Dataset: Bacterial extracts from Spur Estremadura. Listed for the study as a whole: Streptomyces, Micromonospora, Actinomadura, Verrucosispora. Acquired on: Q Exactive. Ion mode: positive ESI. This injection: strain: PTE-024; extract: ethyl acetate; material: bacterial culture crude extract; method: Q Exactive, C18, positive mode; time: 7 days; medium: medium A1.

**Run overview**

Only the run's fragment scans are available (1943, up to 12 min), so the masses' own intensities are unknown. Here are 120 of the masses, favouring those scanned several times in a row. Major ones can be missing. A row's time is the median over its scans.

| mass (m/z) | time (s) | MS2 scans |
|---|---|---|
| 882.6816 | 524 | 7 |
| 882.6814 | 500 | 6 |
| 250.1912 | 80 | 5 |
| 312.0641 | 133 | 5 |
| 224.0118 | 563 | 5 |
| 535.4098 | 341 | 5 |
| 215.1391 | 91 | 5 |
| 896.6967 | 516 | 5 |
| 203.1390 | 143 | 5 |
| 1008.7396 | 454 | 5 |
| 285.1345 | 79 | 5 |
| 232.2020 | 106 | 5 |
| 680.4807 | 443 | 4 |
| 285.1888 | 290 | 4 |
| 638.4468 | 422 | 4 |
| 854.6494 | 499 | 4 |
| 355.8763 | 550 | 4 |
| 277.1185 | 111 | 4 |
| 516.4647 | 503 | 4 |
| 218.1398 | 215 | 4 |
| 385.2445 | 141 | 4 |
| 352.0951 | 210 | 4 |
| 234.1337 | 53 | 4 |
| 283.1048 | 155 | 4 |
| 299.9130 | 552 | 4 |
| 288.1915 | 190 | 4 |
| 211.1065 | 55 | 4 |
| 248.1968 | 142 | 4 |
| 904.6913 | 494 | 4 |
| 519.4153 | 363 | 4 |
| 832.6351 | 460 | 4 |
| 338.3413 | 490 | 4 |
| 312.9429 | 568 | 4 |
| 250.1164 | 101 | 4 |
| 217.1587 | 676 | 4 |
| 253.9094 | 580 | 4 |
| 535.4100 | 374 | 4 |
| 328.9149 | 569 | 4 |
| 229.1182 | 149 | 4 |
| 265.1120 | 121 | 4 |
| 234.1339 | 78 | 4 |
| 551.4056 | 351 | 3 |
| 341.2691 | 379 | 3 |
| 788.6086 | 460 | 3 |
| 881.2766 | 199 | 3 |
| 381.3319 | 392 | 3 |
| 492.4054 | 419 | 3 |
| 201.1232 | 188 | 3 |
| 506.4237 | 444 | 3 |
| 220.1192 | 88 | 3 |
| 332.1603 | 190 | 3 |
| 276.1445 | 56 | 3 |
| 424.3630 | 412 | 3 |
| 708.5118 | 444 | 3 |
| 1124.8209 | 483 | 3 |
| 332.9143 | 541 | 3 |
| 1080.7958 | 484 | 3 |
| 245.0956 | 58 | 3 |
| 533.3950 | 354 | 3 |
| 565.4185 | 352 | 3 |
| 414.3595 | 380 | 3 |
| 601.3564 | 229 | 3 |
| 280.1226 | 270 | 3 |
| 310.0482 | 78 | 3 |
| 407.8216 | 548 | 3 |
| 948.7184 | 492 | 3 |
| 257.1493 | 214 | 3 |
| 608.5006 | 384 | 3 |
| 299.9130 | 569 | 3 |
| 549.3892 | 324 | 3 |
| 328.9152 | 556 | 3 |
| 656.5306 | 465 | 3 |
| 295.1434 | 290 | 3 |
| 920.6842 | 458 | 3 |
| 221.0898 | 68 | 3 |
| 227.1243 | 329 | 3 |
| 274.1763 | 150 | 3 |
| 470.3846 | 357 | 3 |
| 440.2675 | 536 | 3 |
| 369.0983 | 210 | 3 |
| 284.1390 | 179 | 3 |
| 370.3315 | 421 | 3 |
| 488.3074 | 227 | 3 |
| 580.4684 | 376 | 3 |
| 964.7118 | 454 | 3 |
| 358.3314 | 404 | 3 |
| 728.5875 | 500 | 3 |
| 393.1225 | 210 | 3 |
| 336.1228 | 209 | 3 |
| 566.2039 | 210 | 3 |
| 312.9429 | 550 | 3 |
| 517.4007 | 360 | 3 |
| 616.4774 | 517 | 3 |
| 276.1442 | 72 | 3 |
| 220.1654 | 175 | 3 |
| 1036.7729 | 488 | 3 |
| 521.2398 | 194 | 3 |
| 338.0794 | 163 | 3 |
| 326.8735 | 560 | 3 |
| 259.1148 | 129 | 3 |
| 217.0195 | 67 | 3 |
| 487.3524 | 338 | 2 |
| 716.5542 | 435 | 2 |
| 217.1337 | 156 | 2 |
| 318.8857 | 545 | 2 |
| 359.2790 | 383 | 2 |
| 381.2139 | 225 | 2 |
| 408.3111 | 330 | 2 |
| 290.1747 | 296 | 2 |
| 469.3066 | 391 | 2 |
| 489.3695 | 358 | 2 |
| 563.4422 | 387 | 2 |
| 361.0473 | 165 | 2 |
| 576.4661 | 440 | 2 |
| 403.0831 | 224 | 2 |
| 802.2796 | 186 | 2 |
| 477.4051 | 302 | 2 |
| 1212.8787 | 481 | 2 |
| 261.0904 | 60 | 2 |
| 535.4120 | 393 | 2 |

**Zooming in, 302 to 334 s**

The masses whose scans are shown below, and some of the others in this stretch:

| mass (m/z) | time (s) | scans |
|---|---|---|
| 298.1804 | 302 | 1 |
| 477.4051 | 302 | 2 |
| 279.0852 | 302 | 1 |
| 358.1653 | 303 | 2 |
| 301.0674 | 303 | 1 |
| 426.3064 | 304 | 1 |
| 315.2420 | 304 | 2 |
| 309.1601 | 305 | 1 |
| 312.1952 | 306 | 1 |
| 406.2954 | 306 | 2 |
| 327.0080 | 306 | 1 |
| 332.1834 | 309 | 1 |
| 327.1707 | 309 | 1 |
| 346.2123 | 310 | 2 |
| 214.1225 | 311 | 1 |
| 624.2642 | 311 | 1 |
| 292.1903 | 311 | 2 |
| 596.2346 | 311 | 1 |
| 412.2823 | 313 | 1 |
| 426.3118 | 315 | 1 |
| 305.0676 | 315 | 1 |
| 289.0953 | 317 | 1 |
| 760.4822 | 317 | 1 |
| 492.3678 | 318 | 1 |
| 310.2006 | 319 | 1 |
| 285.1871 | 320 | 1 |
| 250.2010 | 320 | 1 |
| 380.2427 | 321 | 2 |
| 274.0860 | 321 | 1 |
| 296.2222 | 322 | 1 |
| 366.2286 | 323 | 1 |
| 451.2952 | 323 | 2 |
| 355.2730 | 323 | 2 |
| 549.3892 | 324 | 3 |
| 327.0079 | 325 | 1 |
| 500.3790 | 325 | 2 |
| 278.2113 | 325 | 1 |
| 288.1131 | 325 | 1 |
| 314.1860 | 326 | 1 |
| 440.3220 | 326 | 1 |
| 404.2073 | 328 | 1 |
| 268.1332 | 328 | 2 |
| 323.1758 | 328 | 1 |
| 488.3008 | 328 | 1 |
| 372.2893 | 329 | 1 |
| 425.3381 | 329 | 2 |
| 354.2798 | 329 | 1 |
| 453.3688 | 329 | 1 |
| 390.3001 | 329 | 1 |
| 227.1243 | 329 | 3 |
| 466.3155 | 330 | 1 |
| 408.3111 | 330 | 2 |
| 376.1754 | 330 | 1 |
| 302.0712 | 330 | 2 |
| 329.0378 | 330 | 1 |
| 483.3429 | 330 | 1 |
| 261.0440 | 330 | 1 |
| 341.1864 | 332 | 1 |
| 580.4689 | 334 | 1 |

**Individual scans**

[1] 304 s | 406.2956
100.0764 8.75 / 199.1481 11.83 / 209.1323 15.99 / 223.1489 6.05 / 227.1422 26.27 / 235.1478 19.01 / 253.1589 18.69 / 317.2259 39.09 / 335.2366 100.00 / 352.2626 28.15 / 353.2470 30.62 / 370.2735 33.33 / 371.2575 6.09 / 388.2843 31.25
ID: Ion formula C24H40NO4+; adduct and structure open. Class: Steroids and steroid derivatives.
Peaks:
  388.2843 C24H38NO3+ (H2O lost)
  371.2575 C24H35O3+ (H2O + NH3 lost)
  370.2735 C24H36NO2+ (2 H2O lost)
  353.2470 C24H33O2+ (2 H2O + NH3 lost)
  352.2626 C24H34NO+ (3 H2O lost)
  335.2366 C24H31O+
  317.2259 C24H29+
  223.1489 C17H19+
  209.1323 C16H17+
  199.1481 C15H19+
  100.0764 C5H10NO+

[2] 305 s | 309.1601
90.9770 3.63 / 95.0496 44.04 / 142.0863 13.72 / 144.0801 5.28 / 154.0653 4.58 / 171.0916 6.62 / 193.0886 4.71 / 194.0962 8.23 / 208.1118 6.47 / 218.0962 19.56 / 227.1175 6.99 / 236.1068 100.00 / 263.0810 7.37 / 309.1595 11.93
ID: Likely formula C19H20N2O2 ([M+H]+, ion C19H21N2O2+).
Peaks:
  309.1595 precursor
  236.1068 C16H14NO+ (C3H7NO lost)
  227.1175 C14H15N2O+ (C5H6O lost)
  218.0962 C16H12N+ (C3H9NO2 lost)
  208.1118 C15H14N+ (C4H7NO2 lost)
  194.0962 C14H12N+ (C5H9NO2 lost)
  171.0916 C11H11N2+ (C8H10O2 lost)
  154.0653 C11H8N+ (C8H13NO2 lost)
  144.0801 C10H10N+ (C9H11NO2 lost)
  142.0863 C7H12NO2+ (C12H9N lost)
  95.0496 C6H7O+

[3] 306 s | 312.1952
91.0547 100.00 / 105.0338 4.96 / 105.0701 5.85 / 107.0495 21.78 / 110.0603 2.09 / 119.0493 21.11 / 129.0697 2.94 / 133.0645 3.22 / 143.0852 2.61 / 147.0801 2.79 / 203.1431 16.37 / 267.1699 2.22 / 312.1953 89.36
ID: Tentative composition C20H26NO2+.
Peaks:
  312.1953 precursor
  203.1431 C14H19O+ (C6H7NO lost)
  119.0493 C8H7O+ (C12H19NO lost)
  107.0495 C7H7O+
  105.0701 C8H9+
  105.0338 C7H5O+
  91.0547 C7H7+

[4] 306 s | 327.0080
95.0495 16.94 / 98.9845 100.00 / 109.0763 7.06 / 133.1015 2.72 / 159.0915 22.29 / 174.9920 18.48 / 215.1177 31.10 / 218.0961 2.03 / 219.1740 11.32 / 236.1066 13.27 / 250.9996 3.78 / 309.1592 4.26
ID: Likely formula C9H18Cl3O4P ([M+H]+, ion C9H19Cl3O4P+).

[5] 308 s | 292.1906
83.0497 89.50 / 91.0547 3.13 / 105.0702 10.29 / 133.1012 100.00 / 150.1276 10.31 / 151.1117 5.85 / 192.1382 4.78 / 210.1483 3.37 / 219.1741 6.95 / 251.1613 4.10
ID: Ion formula C17H26NO3+; adduct and structure open.
Peaks:
  219.1741 C15H23O+ (C2H3NO2 lost)
  192.1382 C12H18NO+ (C5H8O2 lost)
  151.1117 C10H15O+ (C7H11NO2 lost)
  150.1276 C10H16N+ (C7H10O3 lost)
  133.1012 C10H13+ (C7H13NO3 lost)
  105.0702 C8H9+ (C9H17NO3 lost)
  83.0497 C5H7O+

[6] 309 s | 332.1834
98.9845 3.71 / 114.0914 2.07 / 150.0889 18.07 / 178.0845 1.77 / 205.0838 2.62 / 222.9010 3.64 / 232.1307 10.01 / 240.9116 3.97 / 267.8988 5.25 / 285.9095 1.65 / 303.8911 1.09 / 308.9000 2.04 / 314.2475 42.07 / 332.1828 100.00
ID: Tentative composition C17H27NNaO4+.

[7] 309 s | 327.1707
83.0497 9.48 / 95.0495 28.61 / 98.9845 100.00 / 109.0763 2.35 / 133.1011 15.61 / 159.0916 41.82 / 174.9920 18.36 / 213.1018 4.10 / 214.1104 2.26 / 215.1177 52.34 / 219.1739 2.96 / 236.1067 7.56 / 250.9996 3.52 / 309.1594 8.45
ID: Tentative composition C19H23N2O3+. Another ion of the same compound would help confirm this.
Peaks:
  309.1594 C19H21N2O2+ (H2O lost)
  236.1067 C16H14NO+ (C3H9NO2 lost)
  215.1177 C13H15N2O+ (C6H8O2 lost)
  213.1018 C13H13N2O+ (C6H10O2 lost)
  159.0916 C10H11N2+ (C9H12O3 lost)
  133.1011 C10H13+ (C9H10N2O3 lost)
  95.0495 C6H7O+
  83.0497 C5H7O+

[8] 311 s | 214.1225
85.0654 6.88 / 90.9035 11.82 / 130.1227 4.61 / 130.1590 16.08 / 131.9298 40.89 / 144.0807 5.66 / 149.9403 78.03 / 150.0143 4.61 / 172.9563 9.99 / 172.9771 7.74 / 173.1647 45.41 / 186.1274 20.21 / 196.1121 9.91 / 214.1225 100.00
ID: Ion formula C14H16NO+; adduct and structure open. A better scan would help confirm this. Much of the strong signal is not assigned to this ion.

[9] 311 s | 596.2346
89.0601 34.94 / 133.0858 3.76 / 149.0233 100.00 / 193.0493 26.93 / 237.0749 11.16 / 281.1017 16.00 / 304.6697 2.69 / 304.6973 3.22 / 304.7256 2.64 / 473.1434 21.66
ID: Likely formula C28H34O13 ([M+NH4]+, ion C28H38NO13+).
Structure candidates for C28H34O13 [M+NH4]+, most likely first:
  O=C(OCCOCCO)c1ccccc1C(=O)OCCOCCOC(=O)c1ccccc1C(=O)OCCOCCO, p=0.14
  none of these, p=0.86
Peaks:
  281.1017 C14H17O6+
  237.0749 C12H13O5+
  193.0493 C10H9O4+
  149.0233 C8H5O3+
  89.0601 C4H9O2+

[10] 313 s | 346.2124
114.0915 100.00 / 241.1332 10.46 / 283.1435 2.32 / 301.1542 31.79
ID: Neutral losses: C2H7N to 301.1542. Formula candidates: C19H28N3O3+, score 0.82. If right, neutral C19H27N3O3, [M+H]+. Assuming C19H28N3O3+: assigned product ions: 301.1542 C17H21N2O3+, 241.1332 C15H17N2O+, 114.0915 C6H12NO+. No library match.

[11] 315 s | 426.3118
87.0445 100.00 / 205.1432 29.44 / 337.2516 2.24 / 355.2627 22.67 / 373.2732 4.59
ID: By mass alone: 87.0445 C4H7O2+. Formula candidates: C26H40N3O2+, score 0.34. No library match.

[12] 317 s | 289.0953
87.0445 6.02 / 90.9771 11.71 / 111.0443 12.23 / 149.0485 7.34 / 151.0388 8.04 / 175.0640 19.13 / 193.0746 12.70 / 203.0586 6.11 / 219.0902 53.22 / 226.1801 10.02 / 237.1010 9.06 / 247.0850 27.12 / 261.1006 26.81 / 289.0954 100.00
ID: Probably not a sample metabolite as such: calcium adduct ion, CaC11H21O6+.

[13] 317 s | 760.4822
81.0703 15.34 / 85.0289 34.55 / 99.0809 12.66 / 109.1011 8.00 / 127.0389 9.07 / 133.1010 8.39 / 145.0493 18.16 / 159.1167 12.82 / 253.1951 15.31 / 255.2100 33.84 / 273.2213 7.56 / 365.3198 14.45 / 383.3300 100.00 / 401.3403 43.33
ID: Likely formula C39H66O13 ([M+NH4]+, ion C39H70NO13+). Class: Steroids and steroid derivatives.
Peaks:
  401.3403 C27H45O2+
  383.3300 C27H43O+
  365.3198 C27H41+
  273.2213 C19H29O+
  255.2100 C19H27+
  253.1951 C19H25+
  159.1167 C12H15+
  145.0493 C6H9O4+
  133.1010 C10H13+
  127.0389 C6H7O3+
  109.1011 C8H13+
  99.0809 C6H11O+
  85.0289 C4H5O2+
  81.0703 C6H9+

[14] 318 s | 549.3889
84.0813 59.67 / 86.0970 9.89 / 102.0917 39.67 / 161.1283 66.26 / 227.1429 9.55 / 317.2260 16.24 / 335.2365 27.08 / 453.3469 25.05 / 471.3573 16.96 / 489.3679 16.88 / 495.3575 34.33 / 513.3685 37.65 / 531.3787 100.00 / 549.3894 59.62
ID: Likely formula C31H52N2O6 ([M+H]+, ion C31H53N2O6+). Class: Steroids and steroid derivatives.
Structure candidates for C31H52N2O6 [M+H]+, most likely first:
  CC(=O)N(O)CCCCCNC(=O)CCC(C)C1CCC2C3C(=O)CC4CC(O)CCC4(C)C3CC(O)C12C (in silico), p=0.21
  none of these, p=0.79
Peaks:
  549.3894 precursor
  531.3787 C31H51N2O5+ (H2O lost)
  513.3685 C31H49N2O4+ (2 H2O lost)
  495.3575 C31H47N2O3+ (3 H2O lost)
  489.3679 C29H49N2O4+ (C2H4O2 lost)
  471.3573 C29H47N2O3+ (C2H6O3 lost)
  453.3469 C29H45N2O2+
  227.1429 C16H19O+
  161.1283 C7H17N2O2+
  102.0917 C5H12NO+
  86.0970 C5H12N+
  84.0813 C5H10N+

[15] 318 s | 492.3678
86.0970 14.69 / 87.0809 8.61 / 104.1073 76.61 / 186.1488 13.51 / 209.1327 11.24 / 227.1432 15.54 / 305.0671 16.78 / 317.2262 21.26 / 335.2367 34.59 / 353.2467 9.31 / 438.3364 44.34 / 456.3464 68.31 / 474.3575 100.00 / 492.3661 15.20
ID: Level 3: related to the [M+H]+ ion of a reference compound, CC(CCC(=O)OCC(C)(C)N)C1CCC2C3C(=O)CC4CC(O)CCC4(C)C3CC(O)C12C, with +CH2 (+14.0157 Da). (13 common, 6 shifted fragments) Ion C29H50NO5+, neutral C29H49NO5. Suggests one more CH2 (methylated form or homolog). The scaffold is a hypothesis.
Peaks:
  492.3661 precursor
  474.3575 C29H48NO4+ (H2O lost)
  456.3464 C29H46NO3+ (2 H2O lost)
  438.3364 C29H44NO2+ (3 H2O lost)
  227.1432 C16H19O+
  209.1327 C16H17+
  186.1488 C10H20NO2+
  104.1073 C5H14NO+
  86.0970 C5H12N+

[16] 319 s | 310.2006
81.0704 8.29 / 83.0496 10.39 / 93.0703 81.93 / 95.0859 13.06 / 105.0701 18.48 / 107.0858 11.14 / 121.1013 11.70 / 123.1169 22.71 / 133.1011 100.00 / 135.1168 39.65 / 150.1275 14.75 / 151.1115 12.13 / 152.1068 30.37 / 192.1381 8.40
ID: Ion formula C17H28NO4+; adduct and structure open.
Peaks:
  192.1381 C12H18NO+ (C5H10O3 lost)
  152.1068 C9H14NO+ (C8H14O3 lost)
  151.1115 C10H15O+ (C7H13NO3 lost)
  150.1275 C10H16N+ (C7H12O4 lost)
  135.1168 C10H15+ (C7H13NO4 lost)
  133.1011 C10H13+ (C7H15NO4 lost)
  123.1169 C9H15+ (C8H13NO4 lost)
  121.1013 C9H13+ (C8H15NO4 lost)
  107.0858 C8H11+
  105.0701 C8H9+
  95.0859 C7H11+
  93.0703 C7H9+
  83.0496 C5H7O+
  81.0704 C6H9+

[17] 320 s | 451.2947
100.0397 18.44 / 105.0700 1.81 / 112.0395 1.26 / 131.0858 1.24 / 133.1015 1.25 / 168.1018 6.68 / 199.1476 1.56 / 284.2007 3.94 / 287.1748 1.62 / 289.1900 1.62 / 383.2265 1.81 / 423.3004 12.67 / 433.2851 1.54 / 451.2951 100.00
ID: Tentative composition C28H39N2O3+.
Peaks:
  451.2951 precursor
  433.2851 C28H37N2O2+ (H2O lost)
  423.3004 C27H39N2O2+ (CO lost)
  289.1900 C17H25N2O2+ (C11H14O lost)
  287.1748 C17H23N2O2+ (C11H16O lost)
  284.2007 C19H26NO+ (C9H13NO2 lost)
  199.1476 C15H19+
  168.1018 C9H14NO2+
  133.1015 C10H13+
  131.0858 C10H11+
  112.0395 C5H6NO2+
  105.0700 C8H9+
  100.0397 C4H6NO2+

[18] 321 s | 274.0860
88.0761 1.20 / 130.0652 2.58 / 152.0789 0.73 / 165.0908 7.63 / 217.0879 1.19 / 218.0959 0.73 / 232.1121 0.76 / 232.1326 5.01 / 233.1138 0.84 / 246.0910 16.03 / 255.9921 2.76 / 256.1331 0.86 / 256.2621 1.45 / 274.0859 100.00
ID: Tentative composition C18H12NO2+.

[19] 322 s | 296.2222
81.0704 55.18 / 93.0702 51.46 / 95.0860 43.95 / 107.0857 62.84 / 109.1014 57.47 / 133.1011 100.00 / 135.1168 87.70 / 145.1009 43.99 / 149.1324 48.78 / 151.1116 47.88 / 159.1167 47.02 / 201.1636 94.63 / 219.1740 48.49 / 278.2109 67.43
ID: Ion formula C17H30NO3+; adduct and structure open.
Peaks:
  278.2109 C17H28NO2+ (H2O lost)
  219.1740 C15H23O+ (C2H7NO2 lost)
  201.1636 C15H21+
  159.1167 C12H15+
  151.1116 C10H15O+ (C7H15NO2 lost)
  149.1324 C11H17+ (C6H13NO3 lost)
  145.1009 C11H13+
  135.1168 C10H15+ (C7H15NO3 lost)
  133.1011 C10H13+ (C7H17NO3 lost)
  109.1014 C8H13+ (C9H17NO3 lost)
  107.0857 C8H11+ (C9H19NO3 lost)
  95.0860 C7H11+
  93.0702 C7H9+
  81.0704 C6H9+

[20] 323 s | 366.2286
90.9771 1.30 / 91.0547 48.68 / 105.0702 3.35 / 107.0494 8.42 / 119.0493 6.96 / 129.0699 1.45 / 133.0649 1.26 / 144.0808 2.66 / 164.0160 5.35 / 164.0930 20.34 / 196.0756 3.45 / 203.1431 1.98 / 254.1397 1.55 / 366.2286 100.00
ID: By mass alone: 144.0808 C10H10N+, 107.0494 C7H7O+, 105.0702 C8H9+, 91.0547 C7H7+. No formula scored well. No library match.

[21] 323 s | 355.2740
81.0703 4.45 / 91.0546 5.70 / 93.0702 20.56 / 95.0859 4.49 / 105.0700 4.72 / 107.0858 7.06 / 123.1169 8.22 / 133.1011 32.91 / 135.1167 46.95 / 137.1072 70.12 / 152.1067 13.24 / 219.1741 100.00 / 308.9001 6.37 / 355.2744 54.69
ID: Ion formula C23H35N2O+; adduct and structure open. A better scan would help confirm this.
Peaks:
  355.2744 precursor
  219.1741 C15H23O+ (C8H12N2 lost)
  152.1067 C9H14NO+
  137.1072 C8H13N2+
  135.1167 C10H15+
  133.1011 C10H13+
  123.1169 C9H15+
  107.0858 C8H11+
  105.0700 C8H9+
  95.0859 C7H11+
  93.0702 C7H9+
  91.0546 C7H7+
  81.0703 C6H9+

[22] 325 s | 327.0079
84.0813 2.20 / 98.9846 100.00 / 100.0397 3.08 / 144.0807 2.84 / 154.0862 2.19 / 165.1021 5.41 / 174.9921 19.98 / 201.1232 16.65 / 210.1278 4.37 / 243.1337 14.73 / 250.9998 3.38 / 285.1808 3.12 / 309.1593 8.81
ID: Tentative composition C9H19Cl3O4P+. This spectrum alone may not be enough to confirm it.

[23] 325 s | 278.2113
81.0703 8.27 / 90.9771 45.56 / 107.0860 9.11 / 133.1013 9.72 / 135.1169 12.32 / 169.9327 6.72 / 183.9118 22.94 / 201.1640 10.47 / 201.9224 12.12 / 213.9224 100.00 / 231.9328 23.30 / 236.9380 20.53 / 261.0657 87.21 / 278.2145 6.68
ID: Tentative composition C17H28NO2+. Much of the strong signal is not assigned to this ion.

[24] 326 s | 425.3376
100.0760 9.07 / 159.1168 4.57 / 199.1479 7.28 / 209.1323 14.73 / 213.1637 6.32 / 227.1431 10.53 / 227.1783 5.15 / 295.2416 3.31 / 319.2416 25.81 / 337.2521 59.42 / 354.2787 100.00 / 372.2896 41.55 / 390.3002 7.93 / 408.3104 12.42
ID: Tentatively CC(CCC(N)=O)C1CCC2C3C(O)CC4CC(O)CCC4(C)C3CC(O)C12C (C24H41NO4, [M+NH4]+).
Structure candidates for C24H41NO4 [M+NH4]+, most likely first:
  CC(CCC(N)=O)C1CCC2C3C(O)CC4CC(O)CCC4(C)C3CC(O)C12C, p=0.57
  none of these, p=0.43
Peaks:
  408.3104 C24H42NO4+ (NH3 lost)
  390.3002 C24H40NO3+ (H2O + NH3 lost)
  372.2896 C24H38NO2+ (2 H2O + NH3 lost)
  354.2787 C24H36NO+
  227.1783 C17H23+
  227.1431 C16H19O+
  213.1637 C16H21+
  209.1323 C16H17+
  199.1479 C15H19+
  159.1168 C12H15+
  100.0760 C5H10NO+

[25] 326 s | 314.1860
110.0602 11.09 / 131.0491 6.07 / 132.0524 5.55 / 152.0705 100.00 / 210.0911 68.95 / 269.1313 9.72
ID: Likely formula C18H23N3O2 ([M+H]+, ion C18H24N3O2+).
Peaks:
  210.0911 C14H12NO+ (C4H12N2O lost)
  152.0705 C8H10NO2+ (C10H14N2 lost)
  131.0491 C9H7O+ (C9H17N3O lost)
  110.0602 C6H8NO+

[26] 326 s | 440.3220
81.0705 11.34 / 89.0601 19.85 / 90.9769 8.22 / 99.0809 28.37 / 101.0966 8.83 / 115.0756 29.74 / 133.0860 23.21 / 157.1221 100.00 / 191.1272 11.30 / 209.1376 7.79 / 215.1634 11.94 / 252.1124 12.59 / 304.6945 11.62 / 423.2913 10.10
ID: Likely formula C21H42O8 ([M+NH4]+, ion C21H46NO8+). Class: Organooxygen compounds.
Structure candidates for C21H42O8 [M+NH4]+, most likely first:
  C=CCOCC(C)OCC(C)OCC(C)OCC(C)OCCOCCOCCO (in silico), p=0.20
  none of these, p=0.80
Peaks:
  215.1634 C12H23O3+
  209.1376 C9H21O5+
  191.1272 C9H19O4+
  157.1221 C9H17O2+
  133.0860 C6H13O3+
  115.0756 C6H11O2+
  101.0966 C6H13O+
  99.0809 C6H11O+
  89.0601 C4H9O2+
  81.0705 C6H9+

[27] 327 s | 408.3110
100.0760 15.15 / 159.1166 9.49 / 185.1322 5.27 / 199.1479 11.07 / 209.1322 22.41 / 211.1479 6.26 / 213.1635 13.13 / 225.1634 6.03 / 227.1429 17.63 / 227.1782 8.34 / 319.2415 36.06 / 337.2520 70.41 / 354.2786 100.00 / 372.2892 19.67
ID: Appears at about the same time as scan 24, and together they fit one molecule, C24H41NO4, as [M+NH4]+ there and [M+H]+ here. The ion is then C24H42NO4+.
Peaks:
  372.2892 C24H38NO2+ (2 H2O lost)
  354.2786 C24H36NO+ (3 H2O lost)
  337.2520 C24H33O+
  319.2415 C24H31+
  213.1635 C16H21+
  211.1479 C16H19+
  209.1322 C16H17+
  199.1479 C15H19+
  185.1322 C14H17+
  159.1166 C12H15+
  100.0760 C5H10NO+

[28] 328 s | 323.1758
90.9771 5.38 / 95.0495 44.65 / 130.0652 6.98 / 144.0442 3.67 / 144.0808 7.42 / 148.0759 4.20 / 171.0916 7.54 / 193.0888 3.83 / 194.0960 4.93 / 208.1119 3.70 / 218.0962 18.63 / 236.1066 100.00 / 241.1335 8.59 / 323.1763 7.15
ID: Likely formula C20H22N2O2 ([M+H]+, ion C20H23N2O2+).
Peaks:
  323.1763 precursor
  241.1335 C15H17N2O+ (C5H6O lost)
  236.1066 C16H14NO+ (C4H9NO lost)
  218.0962 C16H12N+ (C4H11NO2 lost)
  194.0960 C14H12N+ (C6H11NO2 lost)
  171.0916 C11H11N2+ (C9H12O2 lost)
  148.0759 C9H10NO+ (C11H13NO lost)
  144.0808 C10H10N+ (C10H13NO2 lost)
  130.0652 C9H8N+ (C11H15NO2 lost)
  95.0495 C6H7O+

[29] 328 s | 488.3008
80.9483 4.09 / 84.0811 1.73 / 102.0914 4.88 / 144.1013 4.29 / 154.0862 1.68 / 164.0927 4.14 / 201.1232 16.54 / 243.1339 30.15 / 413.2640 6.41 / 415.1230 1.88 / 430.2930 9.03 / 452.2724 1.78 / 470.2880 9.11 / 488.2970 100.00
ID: By mass alone: 84.0811 C5H10N+. No formula scored well. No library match.

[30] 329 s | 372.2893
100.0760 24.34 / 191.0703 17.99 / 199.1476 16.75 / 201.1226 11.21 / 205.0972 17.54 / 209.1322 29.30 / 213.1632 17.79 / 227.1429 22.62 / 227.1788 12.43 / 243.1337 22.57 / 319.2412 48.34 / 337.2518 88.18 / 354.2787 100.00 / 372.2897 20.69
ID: Appears at about the same time as scan 24, and the two masses fit one molecule, C24H41NO4, as [M+NH4]+ there and [M+H-2H2O]+ here. So this ion is probably C24H38NO2+.
Peaks:
  372.2897 precursor
  354.2787 C24H36NO+ (H2O lost)
  337.2518 C24H33O+ (H2O + NH3 lost)
  319.2412 C24H31+ (2 H2O + NH3 lost)
  227.1788 C17H23+ (C7H15NO2 lost)
  227.1429 C16H19O+ (C8H19NO lost)
  213.1632 C16H21+ (C8H17NO2 lost)
  199.1476 C15H19+ (C9H19NO2 lost)
  100.0760 C5H10NO+

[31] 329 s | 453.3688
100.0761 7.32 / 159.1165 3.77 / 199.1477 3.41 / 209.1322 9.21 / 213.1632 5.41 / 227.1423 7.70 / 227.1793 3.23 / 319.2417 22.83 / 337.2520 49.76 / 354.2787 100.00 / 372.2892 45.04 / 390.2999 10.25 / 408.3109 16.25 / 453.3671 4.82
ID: Ion formula C26H49N2O4+; adduct and structure open.
Peaks:
  453.3671 precursor
  408.3109 C24H42NO4+ (C2H7N lost)
  390.2999 C24H40NO3+
  372.2892 C24H38NO2+
  354.2787 C24H36NO+
  227.1423 C16H19O+
  213.1632 C16H21+
  209.1322 C16H17+
  100.0761 C5H10NO+

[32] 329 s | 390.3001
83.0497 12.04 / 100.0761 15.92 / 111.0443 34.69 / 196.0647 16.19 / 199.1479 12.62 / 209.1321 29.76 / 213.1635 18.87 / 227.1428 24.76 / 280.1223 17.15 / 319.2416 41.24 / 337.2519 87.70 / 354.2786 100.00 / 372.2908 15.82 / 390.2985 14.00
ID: Elutes with scan 24, and together they fit one molecule, C24H41NO4, as [M+NH4]+ there and [M+H-H2O]+ here. That would make the ion C24H40NO3+.
Peaks:
  390.2985 precursor
  372.2908 C24H38NO2+ (H2O lost)
  354.2786 C24H36NO+ (2 H2O lost)
  337.2519 C24H33O+ (2 H2O + NH3 lost)
  319.2416 C24H31+
  213.1635 C16H21+ (C8H19NO3 lost)
  209.1321 C16H17+
  199.1479 C15H19+ (C9H21NO3 lost)
  100.0761 C5H10NO+

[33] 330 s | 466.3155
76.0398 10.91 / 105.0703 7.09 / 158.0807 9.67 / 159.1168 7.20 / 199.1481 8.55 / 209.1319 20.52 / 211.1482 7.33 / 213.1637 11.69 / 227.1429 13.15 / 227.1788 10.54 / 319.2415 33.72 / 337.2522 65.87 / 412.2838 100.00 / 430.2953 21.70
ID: Neutral formula C26H43NO6 ([M+H]+); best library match glycocholic acid, SMILES CC(CCC(=O)NCC(=O)O)C1CCC2C3C(O)CC4CC(O)CCC4(C)C3CC(O)C12C.
Peaks:
  430.2953 C26H40NO4+ (2 H2O lost)
  412.2838 C26H38NO3+ (3 H2O lost)
  337.2522 C24H33O+
  319.2415 C24H31+
  227.1788 C17H23+
  227.1429 C16H19O+
  213.1637 C16H21+
  211.1482 C16H19+
  209.1319 C16H17+
  199.1481 C15H19+
  159.1168 C12H15+
  158.0807 C7H12NO3+ (*C(C)CCC(=O)NCC(=O)O)
  105.0703 C8H9+
  76.0398 C2H6NO2+

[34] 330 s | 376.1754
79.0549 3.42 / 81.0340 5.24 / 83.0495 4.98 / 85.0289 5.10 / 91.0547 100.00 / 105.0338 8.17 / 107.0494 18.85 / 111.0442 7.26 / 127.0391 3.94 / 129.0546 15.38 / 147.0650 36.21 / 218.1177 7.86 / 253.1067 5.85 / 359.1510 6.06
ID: Likely formula C20H22O6 ([M+NH4]+, ion C20H26NO6+).
Structure candidates for C20H22O6 [M+NH4]+, most likely first:
  OCC(O)C1OC(c2ccccc2)OC2COC(c3ccccc3)OC21, p=0.15
  OCC1OC(c2ccccc2)OC2C(CO)OC(c3ccccc3)OC12, p=0.09
  OCC1OC(c2ccccc2)OCC(O)C2OC(c3ccccc3)OC12, p=0.06
  OC1COC(c2ccccc2)OCC2OC(c3ccccc3)OC2C1O, p=0.05
  OC1COC(c2ccccc2)OC(C2COC(c3ccccc3)O2)C1O, p=0.05
  none of these, p=0.60
Peaks:
  359.1510 C20H23O6+ (NH3 lost)
  253.1067 C13H17O5+ (C7H9NO lost)
  218.1177 C13H16NO2+ (C7H10O4 lost)
  147.0650 C6H11O4+
  129.0546 C6H9O3+
  111.0442 C6H7O2+
  107.0494 C7H7O+
  105.0338 C7H5O+
  91.0547 C7H7+
  85.0289 C4H5O2+
  83.0495 C5H7O+
  81.0340 C5H5O+

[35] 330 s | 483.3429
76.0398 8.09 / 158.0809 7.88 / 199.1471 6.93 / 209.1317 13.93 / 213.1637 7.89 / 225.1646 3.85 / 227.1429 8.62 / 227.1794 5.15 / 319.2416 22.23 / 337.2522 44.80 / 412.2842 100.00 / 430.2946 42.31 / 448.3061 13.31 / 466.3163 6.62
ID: Elutes with scan 33, and together they fit one molecule, C26H43NO6, as [M+H]+ there and [M+NH4]+ here. [M+NH4]+ of C26H43NO6. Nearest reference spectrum glycocholic acid, CC(CCC(=O)NCC(=O)O)C1CCC2C3C(O)CC4CC(O)CCC4(C)C3CC(O)C12C; the fit is partial, so an isomer is as likely.
Peaks:
  430.2946 C26H40NO4+ (2 H2O + NH3 lost)
  412.2842 C26H38NO3+
  337.2522 C24H33O+
  319.2416 C24H31+
  227.1794 C17H23+
  227.1429 C16H19O+
  225.1646 C17H21+
  213.1637 C16H21+
  209.1317 C16H17+
  199.1471 C15H19+
  158.0809 C7H12NO3+
  76.0398 C2H6NO2+

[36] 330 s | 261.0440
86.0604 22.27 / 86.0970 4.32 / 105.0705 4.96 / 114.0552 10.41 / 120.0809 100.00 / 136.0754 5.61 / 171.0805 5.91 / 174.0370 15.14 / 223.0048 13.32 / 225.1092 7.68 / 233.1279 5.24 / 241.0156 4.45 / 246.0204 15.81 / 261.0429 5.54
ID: No formula scored well. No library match.

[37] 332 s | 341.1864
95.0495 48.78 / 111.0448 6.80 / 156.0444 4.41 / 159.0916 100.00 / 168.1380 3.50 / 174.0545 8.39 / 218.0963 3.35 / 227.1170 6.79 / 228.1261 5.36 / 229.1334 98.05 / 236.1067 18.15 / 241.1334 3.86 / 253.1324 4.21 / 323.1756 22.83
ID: Likely formula C20H24N2O3 ([M+H]+, ion C20H25N2O3+). Class: Indoles and derivatives.
Peaks:
  323.1756 C20H23N2O2+ (H2O lost)
  253.1324 C16H17N2O+ (C4H8O2 lost)
  236.1067 C16H14NO+ (C4H11NO2 lost)
  229.1334 C14H17N2O+ (C6H8O2 lost)
  227.1170 C14H15N2O+ (C6H10O2 lost)
  174.0545 C10H8NO2+ (C10H17NO lost)
  159.0916 C10H11N2+ (C10H14O3 lost)
  156.0444 C10H6NO+ (C10H19NO2 lost)
  111.0448 C6H7O2+
  95.0495 C6H7O+

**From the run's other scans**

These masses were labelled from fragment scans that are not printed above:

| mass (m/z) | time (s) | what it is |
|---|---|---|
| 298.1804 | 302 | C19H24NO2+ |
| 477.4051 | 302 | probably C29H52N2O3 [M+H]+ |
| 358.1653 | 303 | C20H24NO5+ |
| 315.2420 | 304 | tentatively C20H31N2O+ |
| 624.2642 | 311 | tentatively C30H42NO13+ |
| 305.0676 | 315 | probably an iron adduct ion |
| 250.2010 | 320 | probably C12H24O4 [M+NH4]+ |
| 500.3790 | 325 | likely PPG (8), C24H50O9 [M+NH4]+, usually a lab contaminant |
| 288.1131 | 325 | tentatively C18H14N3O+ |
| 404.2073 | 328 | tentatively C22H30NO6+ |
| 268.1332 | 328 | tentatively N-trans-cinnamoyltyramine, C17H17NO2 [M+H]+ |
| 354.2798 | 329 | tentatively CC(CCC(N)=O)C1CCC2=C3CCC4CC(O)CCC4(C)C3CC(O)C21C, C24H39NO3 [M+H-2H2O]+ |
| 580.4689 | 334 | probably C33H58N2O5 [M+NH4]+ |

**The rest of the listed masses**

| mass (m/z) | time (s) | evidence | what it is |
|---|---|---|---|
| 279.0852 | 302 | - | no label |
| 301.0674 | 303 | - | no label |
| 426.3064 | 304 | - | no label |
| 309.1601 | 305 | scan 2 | probably C19H20N2O2 [M+H]+ |
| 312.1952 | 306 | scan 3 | tentatively C20H26NO2+ |
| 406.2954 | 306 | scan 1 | C24H40NO4+ |
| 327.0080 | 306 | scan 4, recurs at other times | probably C9H18Cl3O4P [M+H]+ (perhaps background, or a peak's tail) |
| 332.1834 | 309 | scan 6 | tentatively C17H27NNaO4+ |
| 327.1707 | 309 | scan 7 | tentatively C19H23N2O3+ |
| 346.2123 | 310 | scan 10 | no label |
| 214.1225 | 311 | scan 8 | probably C14H16NO+ (the spectrum may be mixed) |
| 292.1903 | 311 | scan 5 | C17H26NO3+ |
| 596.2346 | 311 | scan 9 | probably C28H34O13 [M+NH4]+ |
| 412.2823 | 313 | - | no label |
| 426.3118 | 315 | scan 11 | no label |
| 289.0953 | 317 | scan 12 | probably a calcium adduct ion |
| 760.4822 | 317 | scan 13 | probably C39H66O13 [M+NH4]+ |
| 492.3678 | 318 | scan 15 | probably C29H49NO5 [M+H]+ |
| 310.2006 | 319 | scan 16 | C17H28NO4+ |
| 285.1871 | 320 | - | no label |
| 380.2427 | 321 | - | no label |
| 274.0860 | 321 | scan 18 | tentatively C18H12NO2+ |
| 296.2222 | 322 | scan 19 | C17H30NO3+ |
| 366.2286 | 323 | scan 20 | no label |
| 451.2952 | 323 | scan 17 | tentatively C28H39N2O3+ |
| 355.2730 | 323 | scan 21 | probably C23H35N2O+ |
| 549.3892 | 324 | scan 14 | probably C31H52N2O6 [M+H]+ |
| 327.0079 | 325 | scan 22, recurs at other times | tentatively C9H19Cl3O4P+ (perhaps background, or a peak's tail) |
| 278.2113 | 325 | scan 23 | tentatively C17H28NO2+ (the spectrum may be mixed) |
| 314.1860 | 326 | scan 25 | probably C18H23N3O2 [M+H]+ |
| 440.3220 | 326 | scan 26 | probably C21H42O8 [M+NH4]+ |
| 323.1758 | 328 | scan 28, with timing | probably [M+H-H2O]+ of the molecule that gives 341.1864 (C20H24N2O3) |
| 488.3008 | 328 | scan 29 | no label |
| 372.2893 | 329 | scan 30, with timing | probably [M+H-2H2O]+ of the molecule that gives 425.3381 (C24H41NO4) |
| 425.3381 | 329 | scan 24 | tentatively CC(CCC(N)=O)C1CCC2C3C(O)CC4CC(O)CCC4(C)C3CC(O)C12C, C24H41NO4 [M+NH4]+ |
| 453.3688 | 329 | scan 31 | C26H49N2O4+ |
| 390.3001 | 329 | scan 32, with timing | probably [M+H-H2O]+ of the molecule that gives 425.3381 (C24H41NO4) |
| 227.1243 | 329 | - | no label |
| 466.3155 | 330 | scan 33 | putatively glycocholic acid, C26H43NO6 [M+H]+ |
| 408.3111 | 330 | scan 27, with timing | probably [M+H]+ of the molecule that gives 425.3381 (C24H41NO4) |
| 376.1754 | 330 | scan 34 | probably C20H22O6 [M+NH4]+ |
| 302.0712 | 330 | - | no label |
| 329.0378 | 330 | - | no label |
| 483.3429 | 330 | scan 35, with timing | probably [M+NH4]+ of the molecule that gives 466.3155 (putatively glycocholic acid) |
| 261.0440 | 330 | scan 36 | no label |
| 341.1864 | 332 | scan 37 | probably C20H24N2O3 [M+H]+ |

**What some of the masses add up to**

- At 329 s, 4 masses probably come from one molecule, tentatively CC(CCC(N)=O)C1CCC2C3C(O)CC4CC(O)CCC4(C)C3CC(O)C12C (C24H41NO4): 425.3381 [M+NH4]+, 408.3111 [M+H]+, 390.3001 [M+H-H2O]+ and 372.2893 [M+H-2H2O]+.
- At 330 s, 2 masses probably come from one molecule, putatively glycocholic acid (C26H43NO6): 466.3155 [M+H]+ and 483.3429 [M+NH4]+.
- At 332 s, 2 masses probably come from one molecule, C20H24N2O3: 341.1864 [M+H]+ and 323.1758 [M+H-H2O]+.